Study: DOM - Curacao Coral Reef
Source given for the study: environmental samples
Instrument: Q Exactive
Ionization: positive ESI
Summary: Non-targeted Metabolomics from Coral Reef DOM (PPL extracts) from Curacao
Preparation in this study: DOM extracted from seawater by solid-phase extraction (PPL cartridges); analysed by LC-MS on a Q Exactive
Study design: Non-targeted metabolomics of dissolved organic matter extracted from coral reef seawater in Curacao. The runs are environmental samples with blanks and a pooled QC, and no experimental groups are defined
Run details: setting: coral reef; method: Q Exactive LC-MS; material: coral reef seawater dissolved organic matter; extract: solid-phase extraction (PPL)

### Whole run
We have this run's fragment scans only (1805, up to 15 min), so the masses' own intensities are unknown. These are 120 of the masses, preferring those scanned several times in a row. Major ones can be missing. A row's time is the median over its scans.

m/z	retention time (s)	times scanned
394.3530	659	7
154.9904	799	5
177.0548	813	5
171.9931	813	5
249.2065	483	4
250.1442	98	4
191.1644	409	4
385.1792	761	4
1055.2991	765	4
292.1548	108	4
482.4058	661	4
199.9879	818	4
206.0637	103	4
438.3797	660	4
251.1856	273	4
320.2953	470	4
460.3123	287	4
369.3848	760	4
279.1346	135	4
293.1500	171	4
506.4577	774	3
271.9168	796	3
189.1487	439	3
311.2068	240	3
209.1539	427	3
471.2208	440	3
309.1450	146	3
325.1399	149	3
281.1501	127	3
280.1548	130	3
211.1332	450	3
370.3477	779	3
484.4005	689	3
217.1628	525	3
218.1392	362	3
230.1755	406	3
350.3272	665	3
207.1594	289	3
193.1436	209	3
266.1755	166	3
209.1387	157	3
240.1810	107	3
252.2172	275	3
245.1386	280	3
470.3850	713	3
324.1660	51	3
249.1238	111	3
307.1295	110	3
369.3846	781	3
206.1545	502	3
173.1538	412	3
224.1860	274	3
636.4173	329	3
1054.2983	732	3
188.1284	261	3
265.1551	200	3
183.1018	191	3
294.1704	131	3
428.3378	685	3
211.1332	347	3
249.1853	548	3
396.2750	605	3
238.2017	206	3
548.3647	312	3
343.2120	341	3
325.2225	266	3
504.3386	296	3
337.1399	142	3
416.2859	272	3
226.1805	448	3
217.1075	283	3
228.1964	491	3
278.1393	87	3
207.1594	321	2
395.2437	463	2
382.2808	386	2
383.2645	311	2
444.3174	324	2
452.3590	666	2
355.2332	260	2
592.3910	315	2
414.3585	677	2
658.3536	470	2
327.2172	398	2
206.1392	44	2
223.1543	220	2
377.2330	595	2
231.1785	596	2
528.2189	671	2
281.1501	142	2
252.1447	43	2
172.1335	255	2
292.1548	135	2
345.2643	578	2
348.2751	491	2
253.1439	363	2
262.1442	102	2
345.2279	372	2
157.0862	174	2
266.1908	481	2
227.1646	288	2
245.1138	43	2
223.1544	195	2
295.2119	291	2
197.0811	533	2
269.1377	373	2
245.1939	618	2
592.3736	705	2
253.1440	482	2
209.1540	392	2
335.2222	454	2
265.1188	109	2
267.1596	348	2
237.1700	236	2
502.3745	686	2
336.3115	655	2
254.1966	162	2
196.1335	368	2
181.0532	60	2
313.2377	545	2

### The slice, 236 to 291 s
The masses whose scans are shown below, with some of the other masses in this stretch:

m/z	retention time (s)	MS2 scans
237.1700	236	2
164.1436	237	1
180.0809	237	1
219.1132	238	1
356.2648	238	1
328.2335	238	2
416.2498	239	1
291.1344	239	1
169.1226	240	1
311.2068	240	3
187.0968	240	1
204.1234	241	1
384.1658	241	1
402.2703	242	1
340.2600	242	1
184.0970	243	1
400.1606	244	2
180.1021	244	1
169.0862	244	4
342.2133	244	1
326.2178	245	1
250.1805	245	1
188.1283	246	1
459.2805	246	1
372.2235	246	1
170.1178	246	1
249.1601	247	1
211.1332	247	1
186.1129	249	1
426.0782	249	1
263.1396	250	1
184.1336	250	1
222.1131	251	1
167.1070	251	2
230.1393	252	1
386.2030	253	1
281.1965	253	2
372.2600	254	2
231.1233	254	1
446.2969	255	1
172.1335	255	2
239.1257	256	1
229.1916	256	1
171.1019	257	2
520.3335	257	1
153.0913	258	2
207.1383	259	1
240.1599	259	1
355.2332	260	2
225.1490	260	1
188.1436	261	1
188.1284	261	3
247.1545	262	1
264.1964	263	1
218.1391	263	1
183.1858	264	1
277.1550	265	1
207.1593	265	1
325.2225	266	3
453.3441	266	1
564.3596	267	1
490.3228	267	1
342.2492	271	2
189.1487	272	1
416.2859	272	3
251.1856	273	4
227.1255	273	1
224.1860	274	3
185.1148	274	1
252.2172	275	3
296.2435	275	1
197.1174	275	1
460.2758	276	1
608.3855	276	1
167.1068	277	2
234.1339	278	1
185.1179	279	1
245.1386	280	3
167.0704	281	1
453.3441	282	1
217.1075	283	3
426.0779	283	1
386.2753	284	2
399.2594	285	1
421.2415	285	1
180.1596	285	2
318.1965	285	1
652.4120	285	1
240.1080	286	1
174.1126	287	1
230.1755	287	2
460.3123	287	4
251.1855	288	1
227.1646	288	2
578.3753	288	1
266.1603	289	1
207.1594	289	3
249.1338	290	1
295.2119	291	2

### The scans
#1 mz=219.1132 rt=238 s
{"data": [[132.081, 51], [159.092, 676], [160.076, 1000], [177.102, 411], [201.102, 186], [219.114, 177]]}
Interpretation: C12H15N2O2+; most likely C12H14N2O2 as [M+H]+. No structure assigned. Class: Indoles and derivatives.
Peak assignments:
- 219.114: precursor
- 201.102: C12H13N2O+ (loss of H2O)
- 177.102: C10H13N2O+ (loss of C2H2O)
- 160.076: C10H10NO+ (loss of C2H5NO)
- 159.092: C10H11N2+ (loss of C2H4O2)
- 132.081: C9H10N+ (loss of C3H5NO2)
Structure candidates for C12H14N2O2 [M+H]+, most likely first:
- N-Acetylserotonin, CC(=O)NCCc1c[nH]c2ccc(O)cc12: 0.11
- 3a-acetoxyl-1,2,3,3a,8,8a-hexahydropyrrolo-[2,3-b]indol, CC(=O)OC12CCNC1Nc1ccccc12: 0.03
- not listed: 0.86

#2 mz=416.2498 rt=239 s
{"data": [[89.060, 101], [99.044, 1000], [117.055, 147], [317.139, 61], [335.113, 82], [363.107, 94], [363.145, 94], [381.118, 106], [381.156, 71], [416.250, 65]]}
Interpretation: C17H38NO10+; most likely C17H34O10 as [M+NH4]+. No structure assigned.
Peak assignments:
- 416.250: precursor
- 117.055: C5H9O3+
- 99.044: C5H7O2+
- 89.060: C4H9O2+

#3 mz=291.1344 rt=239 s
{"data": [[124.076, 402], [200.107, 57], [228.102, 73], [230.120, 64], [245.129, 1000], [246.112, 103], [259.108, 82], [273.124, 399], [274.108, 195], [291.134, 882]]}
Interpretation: Composition C15H19N2O4+; not identified further.
Peak assignments:
- 291.134: precursor
- 274.108: C15H16NO4+ (loss of NH3)
- 273.124: C15H17N2O3+ (loss of H2O)
- 259.108: C14H15N2O3+ (loss of CH4O)
- 246.112: C14H16NO3+ (loss of CH3NO)
- 245.129: C14H17N2O2+ (loss of CH2O2)
- 228.102: C14H14NO2+ (loss of CH5NO2)
- 200.107: C13H14NO+ (loss of C2H5NO3)
- 124.076: C7H10NO+

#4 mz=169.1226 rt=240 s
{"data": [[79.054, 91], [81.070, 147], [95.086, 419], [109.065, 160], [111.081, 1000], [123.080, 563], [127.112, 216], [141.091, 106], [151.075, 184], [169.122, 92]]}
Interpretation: Composition C10H17O2+; not identified further.
Peak assignments:
- 169.122: precursor
- 141.091: C8H13O2+ (loss of C2H4)
- 127.112: C8H15O+ (loss of C2H2O)
- 123.080: C8H11O+ (loss of C2H6O)
- 111.081: C7H11O+ (loss of C3H6O)
- 109.065: C7H9O+ (loss of C3H8O)
- 95.086: C7H11+ (loss of C3H6O2)
- 81.070: C6H9+ (loss of C4H8O2)
- 79.054: C6H7+ (loss of C4H10O2)

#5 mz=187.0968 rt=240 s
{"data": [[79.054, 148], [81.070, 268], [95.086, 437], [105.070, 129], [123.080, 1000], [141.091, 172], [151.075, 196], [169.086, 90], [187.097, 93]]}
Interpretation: Composition C9H15O4+; not identified further.
Peak assignments:
- 187.097: precursor
- 169.086: C9H13O3+ (loss of H2O)
- 151.075: C9H11O2+ (loss of 2 H2O)
- 141.091: C8H13O2+ (loss of CH2O2)
- 123.080: C8H11O+ (loss of CH2O2 + H2O)
- 105.070: C8H9+
- 95.086: C7H11+ (loss of C2H4O4)
- 81.070: C6H9+
- 79.054: C6H7+

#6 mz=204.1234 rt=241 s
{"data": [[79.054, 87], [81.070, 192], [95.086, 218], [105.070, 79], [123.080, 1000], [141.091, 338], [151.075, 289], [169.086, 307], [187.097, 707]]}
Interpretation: Composition C9H18NO4+; not identified further.
Peak assignments:
- 187.097: C9H15O4+ (loss of NH3)
- 169.086: C9H13O3+ (loss of H2O + NH3)
- 151.075: C9H11O2+ (loss of 2 H2O + NH3)
- 141.091: C8H13O2+ (loss of CH5NO2)
- 123.080: C8H11O+
- 105.070: C8H9+
- 95.086: C7H11+
- 81.070: C6H9+
- 79.054: C6H7+

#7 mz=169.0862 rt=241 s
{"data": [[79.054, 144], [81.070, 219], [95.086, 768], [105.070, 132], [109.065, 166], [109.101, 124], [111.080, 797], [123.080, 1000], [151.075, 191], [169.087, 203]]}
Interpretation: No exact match. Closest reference: 3,4-dihydroxyphenylglycol, OCC(O)c1ccc(O)c(O)c1 ([M+H-H2O]+ 153.0546), shifted by +16.0313 (+CH4). 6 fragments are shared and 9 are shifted. That gives C9H13O3+. The scaffold is a hypothesis.
Peak assignments:
- 169.087: precursor
- 151.075: C9H11O2+ (loss of H2O)
- 123.080: C8H11O+ (loss of CH2O2)
- 111.080: C7H11O+ (loss of C2H2O2)
- 109.065: C7H9O+ (loss of C2H4O2)
- 95.086: C7H11+ (loss of C2H2O3)
- 81.070: C6H9+ (loss of C3H4O3)
- 79.054: C6H7+ (loss of C3H6O3)

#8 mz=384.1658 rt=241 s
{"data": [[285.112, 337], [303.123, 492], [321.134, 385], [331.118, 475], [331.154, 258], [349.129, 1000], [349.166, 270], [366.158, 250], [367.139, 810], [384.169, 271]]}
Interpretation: Composition C18H26NO8+; not identified further.
Peak assignments:
- 384.169: precursor
- 367.139: C18H23O8+ (loss of NH3)
- 349.129: C18H21O7+ (loss of H2O + NH3)
- 331.118: C18H19O6+ (loss of 2 H2O + NH3)
- 321.134: C17H21O6+ (loss of CH5NO2)
- 303.123: C17H19O5+
- 285.112: C17H17O4+

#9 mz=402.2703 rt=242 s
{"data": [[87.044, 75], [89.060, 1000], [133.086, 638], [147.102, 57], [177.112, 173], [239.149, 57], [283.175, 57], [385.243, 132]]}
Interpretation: C17H40NO9+; most likely C17H36O9 as [M+NH4]+. No structure assigned. Class: Organooxygen compounds.
Peak assignments:
- 385.243: C17H37O9+ (loss of NH3)
- 283.175: C12H27O7+
- 239.149: C10H23O6+
- 177.112: C8H17O4+
- 147.102: C7H15O3+
- 133.086: C6H13O3+
- 89.060: C4H9O2+
- 87.044: C4H7O2+

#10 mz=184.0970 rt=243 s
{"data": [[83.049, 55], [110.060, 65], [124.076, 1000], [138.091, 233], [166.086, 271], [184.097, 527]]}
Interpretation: C9H14NO3+; most likely C9H13NO3 as [M+H]+. No structure assigned.
Peak assignments:
- 184.097: precursor
- 166.086: C9H12NO2+ (loss of H2O)
- 138.091: C8H12NO+ (loss of CH2O2)
- 124.076: C7H10NO+ (loss of C2H4O2)
- 110.060: C6H8NO+ (loss of C3H6O2)
- 83.049: C5H7O+
Structure candidates for C9H13NO3 [M+H]+, most likely first:
- CC1(C)OC(=O)C2C(=O)NCCC21: 0.07
- O=C(O)CC12CCCN1C(=O)CC2 (in silico): 0.04
- not listed: 0.89

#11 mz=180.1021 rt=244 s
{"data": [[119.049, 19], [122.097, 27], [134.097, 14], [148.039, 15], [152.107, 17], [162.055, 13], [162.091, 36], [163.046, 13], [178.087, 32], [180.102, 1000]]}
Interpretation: C10H14NO2+; most likely C10H13NO2 as [M+H]+. No structure assigned.
Peak assignments:
- 180.102: precursor
- 162.091: C10H12NO+ (loss of H2O)
- 152.107: C9H14NO+ (loss of CO)
- 134.097: C9H12N+ (loss of CH2O2)
- 122.097: C8H12N+ (loss of C2H2O2)
- 119.049: C8H7O+ (loss of C2H7NO)

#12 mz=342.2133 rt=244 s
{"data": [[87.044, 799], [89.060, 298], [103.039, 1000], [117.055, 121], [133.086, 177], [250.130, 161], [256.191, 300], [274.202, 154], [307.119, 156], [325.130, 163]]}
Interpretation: C14H32NO8+; most likely C14H28O8 as [M+NH4]+. No structure assigned.
Peak assignments:
- 133.086: C6H13O3+
- 117.055: C5H9O3+
- 103.039: C4H7O3+
- 89.060: C4H9O2+
- 87.044: C4H7O2+

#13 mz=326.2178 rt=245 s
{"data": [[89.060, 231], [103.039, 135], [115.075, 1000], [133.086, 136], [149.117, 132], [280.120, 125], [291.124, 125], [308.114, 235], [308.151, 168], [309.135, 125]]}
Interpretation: C14H32NO7+; most likely C14H28O7 as [M+NH4]+. No structure assigned.
Peak assignments:
- 149.117: C7H17O3+
- 133.086: C6H13O3+
- 115.075: C6H11O2+
- 103.039: C4H7O3+
- 89.060: C4H9O2+
Structure candidates for C14H28O7 [M+NH4]+, most likely first:
- C=COCCOCCOCCOCCOCCOCCO: 0.13
- 21-Crown-7, C1COCCOCCOCCOCCOCCOCCO1: 0.03
- not listed: 0.84

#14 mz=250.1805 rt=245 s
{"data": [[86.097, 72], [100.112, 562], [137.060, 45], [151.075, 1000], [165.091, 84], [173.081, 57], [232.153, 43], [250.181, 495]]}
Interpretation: Composition C15H24NO2+; not identified further.
Peak assignments:
- 250.181: precursor
- 165.091: C10H13O2+ (loss of C5H11N)
- 151.075: C9H11O2+ (loss of C6H13N)
- 137.060: C8H9O2+
- 100.112: C6H14N+
- 86.097: C5H12N+

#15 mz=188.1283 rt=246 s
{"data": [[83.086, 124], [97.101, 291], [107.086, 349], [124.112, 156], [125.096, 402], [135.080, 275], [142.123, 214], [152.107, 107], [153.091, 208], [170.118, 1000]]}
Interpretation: Tentatively 9-amino-9-oxononanoic acid, NC(=O)CCCCCCCC(=O)O (C9H17NO3, [M+H]+). Class: Fatty Acyls.
Peak assignments:
- 170.118: C9H16NO2+ (loss of H2O)
- 153.091: C9H13O2+ (loss of H2O + NH3)
- 152.107: C9H14NO+ (loss of 2 H2O)
- 142.123: C8H16NO+ (loss of CH2O2)
- 135.080: C9H11O+ (loss of 2 H2O + NH3)
- 125.096: C8H13O+ (loss of CH5NO2)
- 124.112: C8H14N+ (loss of CH2O2 + H2O)
- 107.086: C8H11+
- 97.101: C7H13+ (loss of C2H5NO3)
- 83.086: C6H11+
Structure candidates for C9H17NO3 [M+H]+, most likely first:
- 9-amino-9-oxononanoic acid, NC(=O)CCCCCCCC(=O)O: 0.53
- 8-amino-7-oxononanoic acid, CC(N)C(=O)CCCCCC(=O)O: 0.07
- 8-amino-2-methyl-8-oxooctanoic acid, CC(CCCCCC(N)=O)C(=O)O: 0.05
- not listed: 0.35

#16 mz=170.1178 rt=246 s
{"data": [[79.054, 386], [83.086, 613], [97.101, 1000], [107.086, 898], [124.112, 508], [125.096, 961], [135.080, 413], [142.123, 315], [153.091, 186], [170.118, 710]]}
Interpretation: Elutes with scan 15, and together they fit one molecule, C9H17NO3, as [M+H]+ there and [M+H-H2O]+ here. The ion is then C9H16NO2+.
Peak assignments:
- 170.118: precursor
- 153.091: C9H13O2+ (loss of NH3)
- 142.123: C8H16NO+ (loss of CO)
- 135.080: C9H11O+ (loss of H2O + NH3)
- 125.096: C8H13O+ (loss of CH3NO)
- 124.112: C8H14N+ (loss of CH2O2)
- 107.086: C8H11+ (loss of CH5NO2)
- 97.101: C7H13+ (loss of C2H3NO2)
- 83.086: C6H11+ (loss of C3H5NO2)
- 79.054: C6H7+ (loss of C3H9NO2)

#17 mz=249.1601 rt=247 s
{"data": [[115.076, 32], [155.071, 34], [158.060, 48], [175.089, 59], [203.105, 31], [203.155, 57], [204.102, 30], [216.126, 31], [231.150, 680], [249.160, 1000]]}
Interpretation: Composition C14H21N2O2+; not identified further.
Peak assignments:
- 249.160: precursor
- 231.150: C14H19N2O+ (loss of H2O)
- 204.102: C12H14NO2+ (loss of C2H7N)
- 203.155: C13H19N2+ (loss of CH2O2)
- 115.076: C6H11O2+

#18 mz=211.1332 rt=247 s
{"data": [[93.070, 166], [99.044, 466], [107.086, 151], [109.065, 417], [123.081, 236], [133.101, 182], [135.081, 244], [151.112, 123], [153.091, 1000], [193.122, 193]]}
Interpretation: Composition C12H19O3+; not identified further.
Peak assignments:
- 193.122: C12H17O2+ (loss of H2O)
- 153.091: C9H13O2+ (loss of C3H6O)
- 151.112: C10H15O+ (loss of C2H4O2)
- 135.081: C9H11O+ (loss of C3H8O2)
- 133.101: C10H13+ (loss of C2H6O3)
- 123.081: C8H11O+ (loss of C4H8O2)
- 109.065: C7H9O+
- 107.086: C8H11+
- 99.044: C5H7O2+
- 93.070: C7H9+

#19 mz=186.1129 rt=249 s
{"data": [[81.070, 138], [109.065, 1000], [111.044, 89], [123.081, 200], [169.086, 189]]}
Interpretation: Composition C9H16NO3+; not identified further.
Peak assignments:
- 169.086: C9H13O3+ (loss of NH3)
- 123.081: C8H11O+ (loss of CH5NO2)
- 111.044: C6H7O2+ (loss of C3H9NO)
- 109.065: C7H9O+ (loss of C2H7NO2)
- 81.070: C6H9+

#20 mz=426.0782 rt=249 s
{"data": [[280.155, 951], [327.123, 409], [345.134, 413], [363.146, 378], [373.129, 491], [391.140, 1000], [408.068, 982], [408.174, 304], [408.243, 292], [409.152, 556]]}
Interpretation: Neutral losses: H2O to 408.068.

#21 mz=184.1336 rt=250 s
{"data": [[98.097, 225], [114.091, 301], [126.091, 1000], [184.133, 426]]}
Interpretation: C10H18NO2+; most likely C10H17NO2 as [M+H]+. No structure assigned.
Peak assignments:
- 184.133: precursor
- 126.091: C7H12NO+ (loss of C3H6O)
- 114.091: C6H12NO+ (loss of C4H6O)
- 98.097: C6H12N+ (loss of C4H6O2)
Structure candidates for C10H17NO2 [M+H]+, most likely first:
- 1-(3-oxobutyl)azepan-2-one, CC(=O)CCN1CCCCCC1=O: 0.32
- not listed: 0.68

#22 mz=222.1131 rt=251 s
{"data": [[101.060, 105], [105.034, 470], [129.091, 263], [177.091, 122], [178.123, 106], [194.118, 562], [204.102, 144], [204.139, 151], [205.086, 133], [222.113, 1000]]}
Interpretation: Composition C12H16NO3+; not identified further.
Peak assignments:
- 222.113: precursor
- 205.086: C12H13O3+ (loss of NH3)
- 204.102: C12H14NO2+ (loss of H2O)
- 194.118: C11H16NO2+ (loss of CO)
- 178.123: C11H16NO+ (loss of CO2)
- 177.091: C11H13O2+ (loss of CH3NO)
- 129.091: C7H13O2+ (loss of C5H3NO)
- 105.034: C7H5O+
- 101.060: C5H9O2+

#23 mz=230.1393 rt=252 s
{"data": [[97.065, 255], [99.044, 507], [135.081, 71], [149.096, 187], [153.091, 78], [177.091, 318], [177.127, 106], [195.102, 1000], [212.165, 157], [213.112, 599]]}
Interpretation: Composition C11H20NO4+; not identified further. Class: Lactones.
Peak assignments:
- 213.112: C11H17O4+ (loss of NH3)
- 195.102: C11H15O3+ (loss of H2O + NH3)
- 177.091: C11H13O2+ (loss of 2 H2O + NH3)
- 153.091: C9H13O2+ (loss of C2H7NO2)
- 149.096: C10H13O+
- 135.081: C9H11O+
- 99.044: C5H7O2+
- 97.065: C6H9O+

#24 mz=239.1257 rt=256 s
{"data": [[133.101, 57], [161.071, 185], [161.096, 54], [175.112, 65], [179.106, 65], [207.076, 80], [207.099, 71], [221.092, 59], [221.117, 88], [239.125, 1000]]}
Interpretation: C11H20NaO4+; most likely C11H20O4 as [M+Na]+. No structure assigned.
Peak assignments:
- 239.125: precursor
- 207.099: C10H16NaO3+ (loss of CH4O)
- 179.106: C11H15O2+
- 161.096: C11H13O+
- 133.101: C10H13+

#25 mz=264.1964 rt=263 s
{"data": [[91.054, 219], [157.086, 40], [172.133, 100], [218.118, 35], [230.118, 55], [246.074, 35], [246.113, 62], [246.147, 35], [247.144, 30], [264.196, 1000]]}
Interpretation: Composition C16H26NO2+; not identified further.

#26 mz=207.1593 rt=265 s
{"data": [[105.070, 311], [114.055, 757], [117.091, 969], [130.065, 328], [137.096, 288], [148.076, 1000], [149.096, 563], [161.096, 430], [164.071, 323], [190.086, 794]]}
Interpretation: Composition C10H23O4+; not identified further. This scan alone may not settle the call. Much of the strong signal is not assigned to this ion.

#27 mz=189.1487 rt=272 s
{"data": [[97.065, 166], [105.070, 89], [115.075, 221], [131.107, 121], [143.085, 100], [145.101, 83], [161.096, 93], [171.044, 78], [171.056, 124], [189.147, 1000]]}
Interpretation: Low-mass fragments fit 131.107 C7H15O2+, 115.075 C6H11O2+.

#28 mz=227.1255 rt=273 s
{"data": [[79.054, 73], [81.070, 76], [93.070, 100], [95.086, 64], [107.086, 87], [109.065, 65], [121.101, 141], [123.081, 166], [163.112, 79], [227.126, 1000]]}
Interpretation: Ion formula probably C10H20NaO4+.
Peak assignments:
- 227.126: precursor
- 123.081: C8H11O+
- 121.101: C9H13+
- 109.065: C7H9O+
- 107.086: C8H11+
- 95.086: C7H11+
- 93.070: C7H9+
- 81.070: C6H9+
- 79.054: C6H7+

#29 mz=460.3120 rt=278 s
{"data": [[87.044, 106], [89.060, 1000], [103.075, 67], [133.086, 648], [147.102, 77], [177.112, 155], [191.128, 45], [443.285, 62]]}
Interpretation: C20H46NO10+; most likely C20H42O10 as [M+NH4]+. No structure assigned. Class: Organooxygen compounds.
Peak assignments:
- 443.285: C20H43O10+ (loss of NH3)
- 191.128: C9H19O4+
- 177.112: C8H17O4+
- 147.102: C7H15O3+
- 133.086: C6H13O3+
- 103.075: C5H11O2+
- 89.060: C4H9O2+
- 87.044: C4H7O2+

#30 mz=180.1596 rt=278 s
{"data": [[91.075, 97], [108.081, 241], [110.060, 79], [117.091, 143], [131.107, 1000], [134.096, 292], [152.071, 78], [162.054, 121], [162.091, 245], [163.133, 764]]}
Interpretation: Composition C8H22NO3+; not identified further. This ion alone may not settle the call.
Peak assignments:
- 163.133: C8H19O3+ (loss of NH3)
- 131.107: C7H15O2+
- 117.091: C6H13O2+
- 91.075: C4H11O2+ (loss of C4H11NO)

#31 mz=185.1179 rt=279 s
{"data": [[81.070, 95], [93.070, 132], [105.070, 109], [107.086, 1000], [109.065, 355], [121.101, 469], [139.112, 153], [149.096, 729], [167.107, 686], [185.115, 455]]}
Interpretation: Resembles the [M+H]+ spectrum of Loliolide (CC1(C)CC(O)CC2(C)OC(=O)C=C12, m/z 197.1172); the precursor differs by -C. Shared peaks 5, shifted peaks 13. Likely C10H16O3, observed as [M+H]+. The link is tentative.
Peak assignments:
- 167.107: C10H15O2+ (loss of H2O)
- 149.096: C10H13O+ (loss of 2 H2O)
- 139.112: C9H15O+ (loss of CH2O2)
- 121.101: C9H13+ (loss of CH2O2 + H2O)
- 109.065: C7H9O+ (loss of C3H8O2)
- 107.086: C8H11+ (loss of C2H6O3)
- 105.070: C8H9+
- 93.070: C7H9+ (loss of C3H8O3)
- 81.070: C6H9+

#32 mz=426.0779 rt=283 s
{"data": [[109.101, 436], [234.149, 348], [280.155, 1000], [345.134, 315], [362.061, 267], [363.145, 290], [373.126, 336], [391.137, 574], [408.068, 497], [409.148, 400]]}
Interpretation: Neutral losses: CH2O2 + H2O to 362.061. Low-mass fragments fit 109.101 C8H13+.

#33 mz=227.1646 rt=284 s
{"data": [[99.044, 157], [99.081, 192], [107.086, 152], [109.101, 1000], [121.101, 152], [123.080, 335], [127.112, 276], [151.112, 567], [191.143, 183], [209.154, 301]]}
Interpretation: C13H23O3+; most likely C13H22O3 as [M+H]+. No structure assigned.
Peak assignments:
- 209.154: C13H21O2+ (loss of H2O)
- 191.143: C13H19O+ (loss of 2 H2O)
- 151.112: C10H15O+ (loss of C3H8O2)
- 127.112: C8H15O+
- 123.080: C8H11O+
- 121.101: C9H13+
- 109.101: C8H13+
- 107.086: C8H11+
- 99.081: C6H11O+
- 99.044: C5H7O2+
Structure candidates for C13H22O3 [M+H]+, most likely first:
- 6,6-dimethyl-2,5,10-undecanetrione, CC(=O)CCCC(C)(C)C(=O)CCC(C)=O: 0.19
- not listed: 0.81

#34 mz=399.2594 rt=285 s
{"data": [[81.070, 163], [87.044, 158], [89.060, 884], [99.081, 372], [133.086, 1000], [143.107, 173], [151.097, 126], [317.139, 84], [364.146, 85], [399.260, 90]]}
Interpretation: C18H39O9+; most likely C18H38O9 as [M+H]+. No structure assigned.
Peak assignments:
- 399.260: precursor
- 151.097: C6H15O4+
- 143.107: C8H15O2+
- 133.086: C6H13O3+
- 99.081: C6H11O+
- 89.060: C4H9O2+
- 87.044: C4H7O2+
- 81.070: C6H9+

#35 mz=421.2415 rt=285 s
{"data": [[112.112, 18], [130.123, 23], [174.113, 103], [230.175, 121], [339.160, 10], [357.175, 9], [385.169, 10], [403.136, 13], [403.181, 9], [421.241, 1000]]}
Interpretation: Appears at about the same time as scan 34, and the two masses fit one molecule, C18H38O9, as [M+H]+ there and [M+Na]+ here. That would make the ion C18H38NaO9+.

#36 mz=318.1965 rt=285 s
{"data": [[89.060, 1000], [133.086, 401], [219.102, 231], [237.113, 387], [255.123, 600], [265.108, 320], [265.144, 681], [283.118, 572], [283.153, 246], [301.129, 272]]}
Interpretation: Low-mass fragments fit 89.060 C4H9O2+. Often a marker: 89.060 (polyethylene glycol unit); isomers are possible.

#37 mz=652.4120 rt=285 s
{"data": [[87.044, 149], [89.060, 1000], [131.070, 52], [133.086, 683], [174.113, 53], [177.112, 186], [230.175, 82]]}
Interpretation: [M+NH4]+ of C28H58O15. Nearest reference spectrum HO-PEG14-OH, OCCOCCOCCOCCOCCOCCOCCOCCOCCOCCOCCOCCOCCOCCO; the fit is partial, so an isomer is as likely.
Peak assignments:
- 177.112: C8H17O4+
- 133.086: C6H13O3+
- 131.070: C6H11O3+
- 89.060: C4H9O2+
- 87.044: C4H7O2+

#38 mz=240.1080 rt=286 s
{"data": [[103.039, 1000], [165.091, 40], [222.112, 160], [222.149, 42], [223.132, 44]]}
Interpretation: Ion formula probably C8H18NO7+.
Peak assignments:
- 103.039: C4H7O3+

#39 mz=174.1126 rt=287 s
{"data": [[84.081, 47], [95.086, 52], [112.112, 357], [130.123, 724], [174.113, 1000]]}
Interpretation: Composition C8H16NO3+; not identified further. May be an in-source fragment.
Peak assignments:
- 174.113: precursor
- 130.123: C7H16NO+ (loss of CO2)
- 112.112: C7H14N+ (loss of CH2O3)
- 95.086: C7H11+ (loss of CH5NO3)
- 84.081: C5H10N+ (loss of C3H6O3)

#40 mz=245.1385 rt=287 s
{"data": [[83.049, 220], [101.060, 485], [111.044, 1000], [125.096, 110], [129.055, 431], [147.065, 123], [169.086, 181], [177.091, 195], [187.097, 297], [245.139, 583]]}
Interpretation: Composition C12H21O5+; not identified further.
Peak assignments:
- 245.139: precursor
- 187.097: C9H15O4+ (loss of C3H6O)
- 177.091: C11H13O2+
- 169.086: C9H13O3+ (loss of C3H8O2)
- 147.065: C6H11O4+ (loss of C6H10O)
- 129.055: C6H9O3+
- 125.096: C8H13O+
- 111.044: C6H7O2+
- 101.060: C5H9O2+
- 83.049: C5H7O+

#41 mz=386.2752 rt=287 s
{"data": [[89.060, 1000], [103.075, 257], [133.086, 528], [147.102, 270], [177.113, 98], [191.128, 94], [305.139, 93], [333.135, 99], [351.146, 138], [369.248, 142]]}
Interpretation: C17H40NO8+; most likely C17H36O8 as [M+NH4]+. No structure assigned. Class: Organooxygen compounds.
Peak assignments:
- 369.248: C17H37O8+ (loss of NH3)
- 191.128: C9H19O4+
- 177.113: C8H17O4+
- 147.102: C7H15O3+
- 133.086: C6H13O3+
- 103.075: C5H11O2+
- 89.060: C4H9O2+

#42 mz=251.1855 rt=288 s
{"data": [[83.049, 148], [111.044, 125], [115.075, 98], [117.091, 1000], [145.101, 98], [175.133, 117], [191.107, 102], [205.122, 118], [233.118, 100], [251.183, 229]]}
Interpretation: C12H27O5+; most likely C12H26O5 as [M+H]+. No structure assigned. Class: Organooxygen compounds.
Peak assignments:
- 251.183: precursor
- 175.133: C9H19O3+ (loss of C3H8O2)
- 117.091: C6H13O2+
- 115.075: C6H11O2+
- 111.044: C6H7O2+
- 83.049: C5H7O+

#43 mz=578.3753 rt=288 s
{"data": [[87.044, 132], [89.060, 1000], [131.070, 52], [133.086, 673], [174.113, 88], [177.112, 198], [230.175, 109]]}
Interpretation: C25H56NO13+; most likely C25H52O13 as [M+NH4]+. No structure assigned. Class: Organooxygen compounds.
Peak assignments:
- 230.175: C12H24NO3+
- 177.112: C8H17O4+
- 174.113: C8H16NO3+
- 133.086: C6H13O3+
- 131.070: C6H11O3+
- 89.060: C4H9O2+
- 87.044: C4H7O2+

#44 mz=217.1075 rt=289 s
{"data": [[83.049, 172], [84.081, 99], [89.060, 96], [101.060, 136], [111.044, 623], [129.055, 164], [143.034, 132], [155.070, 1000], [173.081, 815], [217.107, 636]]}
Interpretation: Composition C10H17O5+; not identified further. May be an in-source fragment.
Peak assignments:
- 217.107: precursor
- 173.081: C8H13O4+ (loss of C2H4O)
- 155.070: C8H11O3+ (loss of C2H6O2)
- 143.034: C6H7O4+ (loss of C4H10O)
- 129.055: C6H9O3+ (loss of C4H8O2)
- 111.044: C6H7O2+
- 101.060: C5H9O2+
- 89.060: C4H9O2+
- 83.049: C5H7O+

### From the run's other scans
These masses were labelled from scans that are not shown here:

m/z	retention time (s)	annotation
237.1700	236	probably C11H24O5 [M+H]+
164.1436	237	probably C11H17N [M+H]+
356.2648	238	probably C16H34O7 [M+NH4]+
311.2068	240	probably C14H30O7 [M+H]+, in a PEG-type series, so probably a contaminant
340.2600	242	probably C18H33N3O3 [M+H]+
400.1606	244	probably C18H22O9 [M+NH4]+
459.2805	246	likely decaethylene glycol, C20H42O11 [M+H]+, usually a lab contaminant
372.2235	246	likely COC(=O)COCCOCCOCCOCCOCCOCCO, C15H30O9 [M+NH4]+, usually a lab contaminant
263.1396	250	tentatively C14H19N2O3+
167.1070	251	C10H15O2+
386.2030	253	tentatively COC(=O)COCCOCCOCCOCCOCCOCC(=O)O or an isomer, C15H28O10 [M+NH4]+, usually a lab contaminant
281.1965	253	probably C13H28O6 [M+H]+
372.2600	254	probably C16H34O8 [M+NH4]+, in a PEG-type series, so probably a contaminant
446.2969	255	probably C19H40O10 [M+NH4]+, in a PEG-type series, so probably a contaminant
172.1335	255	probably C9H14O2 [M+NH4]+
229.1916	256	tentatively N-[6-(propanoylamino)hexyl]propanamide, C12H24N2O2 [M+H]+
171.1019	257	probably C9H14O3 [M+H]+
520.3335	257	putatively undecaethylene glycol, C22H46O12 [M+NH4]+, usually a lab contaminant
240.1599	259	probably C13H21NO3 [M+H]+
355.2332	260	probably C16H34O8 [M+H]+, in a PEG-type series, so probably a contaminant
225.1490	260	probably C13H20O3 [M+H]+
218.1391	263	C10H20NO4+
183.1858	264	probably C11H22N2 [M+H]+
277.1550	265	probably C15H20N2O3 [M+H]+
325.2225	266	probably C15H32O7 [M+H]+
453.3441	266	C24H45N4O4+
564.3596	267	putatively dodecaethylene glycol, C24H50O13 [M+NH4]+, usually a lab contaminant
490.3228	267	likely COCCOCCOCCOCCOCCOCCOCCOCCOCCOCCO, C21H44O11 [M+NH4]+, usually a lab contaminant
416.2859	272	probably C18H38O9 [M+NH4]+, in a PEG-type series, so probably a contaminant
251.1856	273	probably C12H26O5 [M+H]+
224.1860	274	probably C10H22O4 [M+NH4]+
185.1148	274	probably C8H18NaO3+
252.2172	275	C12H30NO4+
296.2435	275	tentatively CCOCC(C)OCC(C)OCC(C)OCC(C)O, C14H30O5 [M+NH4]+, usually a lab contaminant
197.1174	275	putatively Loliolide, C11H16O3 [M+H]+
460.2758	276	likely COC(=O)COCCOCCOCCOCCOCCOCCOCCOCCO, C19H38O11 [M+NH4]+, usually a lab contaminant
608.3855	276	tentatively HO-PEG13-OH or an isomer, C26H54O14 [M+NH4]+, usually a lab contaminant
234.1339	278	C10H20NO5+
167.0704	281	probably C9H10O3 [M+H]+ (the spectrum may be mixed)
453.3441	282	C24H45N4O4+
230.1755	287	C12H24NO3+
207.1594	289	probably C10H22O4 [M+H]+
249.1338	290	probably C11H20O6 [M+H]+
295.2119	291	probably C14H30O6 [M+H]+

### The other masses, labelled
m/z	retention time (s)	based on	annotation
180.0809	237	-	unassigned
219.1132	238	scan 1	probably C12H14N2O2 [M+H]+
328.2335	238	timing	probably [M+NH4]+ of the molecule that gives 311.2068 (C14H30O7), in a PEG-type series, so probably a contaminant
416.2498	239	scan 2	probably C17H34O10 [M+NH4]+, in a PEG-type series, so probably a contaminant
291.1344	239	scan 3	C15H19N2O4+
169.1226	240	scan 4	C10H17O2+
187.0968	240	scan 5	C9H15O4+
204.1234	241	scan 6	C9H18NO4+
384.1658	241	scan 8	C18H26NO8+
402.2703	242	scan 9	probably C17H36O9 [M+NH4]+, in a PEG-type series, so probably a contaminant
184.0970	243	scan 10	probably C9H13NO3 [M+H]+
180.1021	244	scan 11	probably C10H13NO2 [M+H]+
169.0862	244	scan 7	C9H13O3+
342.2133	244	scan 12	probably C14H28O8 [M+NH4]+
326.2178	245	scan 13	probably C14H28O7 [M+NH4]+
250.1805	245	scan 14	C15H24NO2+
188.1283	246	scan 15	tentatively 9-amino-9-oxononanoic acid, C9H17NO3 [M+H]+
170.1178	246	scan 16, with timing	probably [M+H-H2O]+ of the molecule that gives 188.1283 (tentatively 9-amino-9-oxononanoic acid)
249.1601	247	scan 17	C14H21N2O2+
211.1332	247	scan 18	C12H19O3+
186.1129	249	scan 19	C9H16NO3+
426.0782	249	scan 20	unassigned
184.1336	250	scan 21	probably C10H17NO2 [M+H]+
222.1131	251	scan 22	C12H16NO3+
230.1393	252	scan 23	C11H20NO4+
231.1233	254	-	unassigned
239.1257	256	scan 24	probably C11H20O4 [M+Na]+
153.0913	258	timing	probably [M+H-H2O]+ of the molecule that gives 171.1019 (C9H14O3)
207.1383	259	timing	probably [M+H-H2O]+ of the molecule that gives 225.1490 (C13H20O3)
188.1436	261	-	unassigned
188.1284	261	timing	probably [M+NH4]+ of the molecule that gives 171.1019 (C9H14O3)
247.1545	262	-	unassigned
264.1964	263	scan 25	probably C16H26NO2+
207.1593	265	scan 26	probably C10H23O4+ (the spectrum may be mixed)
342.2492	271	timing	probably [M+NH4]+ of the molecule that gives 325.2225 (C15H32O7)
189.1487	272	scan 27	unassigned
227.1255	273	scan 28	tentatively C10H20NaO4+
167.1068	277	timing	probably [M+H-H2O]+ of the molecule that gives 185.1179 (C10H16O3)
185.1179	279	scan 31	probably C10H16O3 [M+H]+
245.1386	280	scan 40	C12H21O5+
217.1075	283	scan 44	C10H17O5+
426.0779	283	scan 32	unassigned
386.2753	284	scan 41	probably C17H36O8 [M+NH4]+, in a PEG-type series, so probably a contaminant
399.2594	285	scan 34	probably C18H38O9 [M+H]+, in a PEG-type series, so probably a contaminant
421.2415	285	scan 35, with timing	probably [M+Na]+ of the molecule that gives 399.2594 (C18H38O9), in a PEG-type series, so probably a contaminant
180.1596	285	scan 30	probably C8H22NO3+
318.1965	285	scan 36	unassigned
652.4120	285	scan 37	tentatively HO-PEG14-OH or an isomer, C28H58O15 [M+NH4]+, usually a lab contaminant
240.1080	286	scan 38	tentatively C8H18NO7+
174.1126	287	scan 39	C8H16NO3+
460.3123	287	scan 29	probably C20H42O10 [M+NH4]+, in a PEG-type series, so probably a contaminant
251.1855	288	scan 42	probably C12H26O5 [M+H]+
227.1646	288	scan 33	probably C13H22O3 [M+H]+
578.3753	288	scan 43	probably C25H52O13 [M+NH4]+
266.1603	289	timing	probably [M+NH4]+ of the molecule that gives 249.1338 (C11H20O6)

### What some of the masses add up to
- At 240 s, 2 masses probably come from one molecule, C14H30O7, in a PEG-type series, so probably a contaminant: 311.2068 [M+H]+ and 328.2335 [M+NH4]+.
- At 246 s, 2 masses probably come from one molecule, tentatively 9-amino-9-oxononanoic acid (C9H17NO3): 188.1283 [M+H]+ and 170.1178 [M+H-H2O]+.
- At 257 s, 3 masses probably come from one molecule, C9H14O3: 171.1019 [M+H]+, 188.1284 [M+NH4]+ and 153.0913 [M+H-H2O]+.
- At 260 s, 2 masses probably come from one molecule, C13H20O3: 225.1490 [M+H]+ and 207.1383 [M+H-H2O]+.
- At 266 s, 2 masses probably come from one molecule, C15H32O7: 325.2225 [M+H]+ and 342.2492 [M+NH4]+.
- At 279 s, 2 masses probably come from one molecule, C10H16O3: 185.1179 [M+H]+ and 167.1068 [M+H-H2O]+.
- At 285 s, 2 masses probably come from one molecule, C18H38O9, in a PEG-type series, so probably a contaminant: 399.2594 [M+H]+ and 421.2415 [M+Na]+.
- At 290 s, 2 masses probably come from one molecule, C11H20O6: 249.1338 [M+H]+ and 266.1603 [M+NH4]+.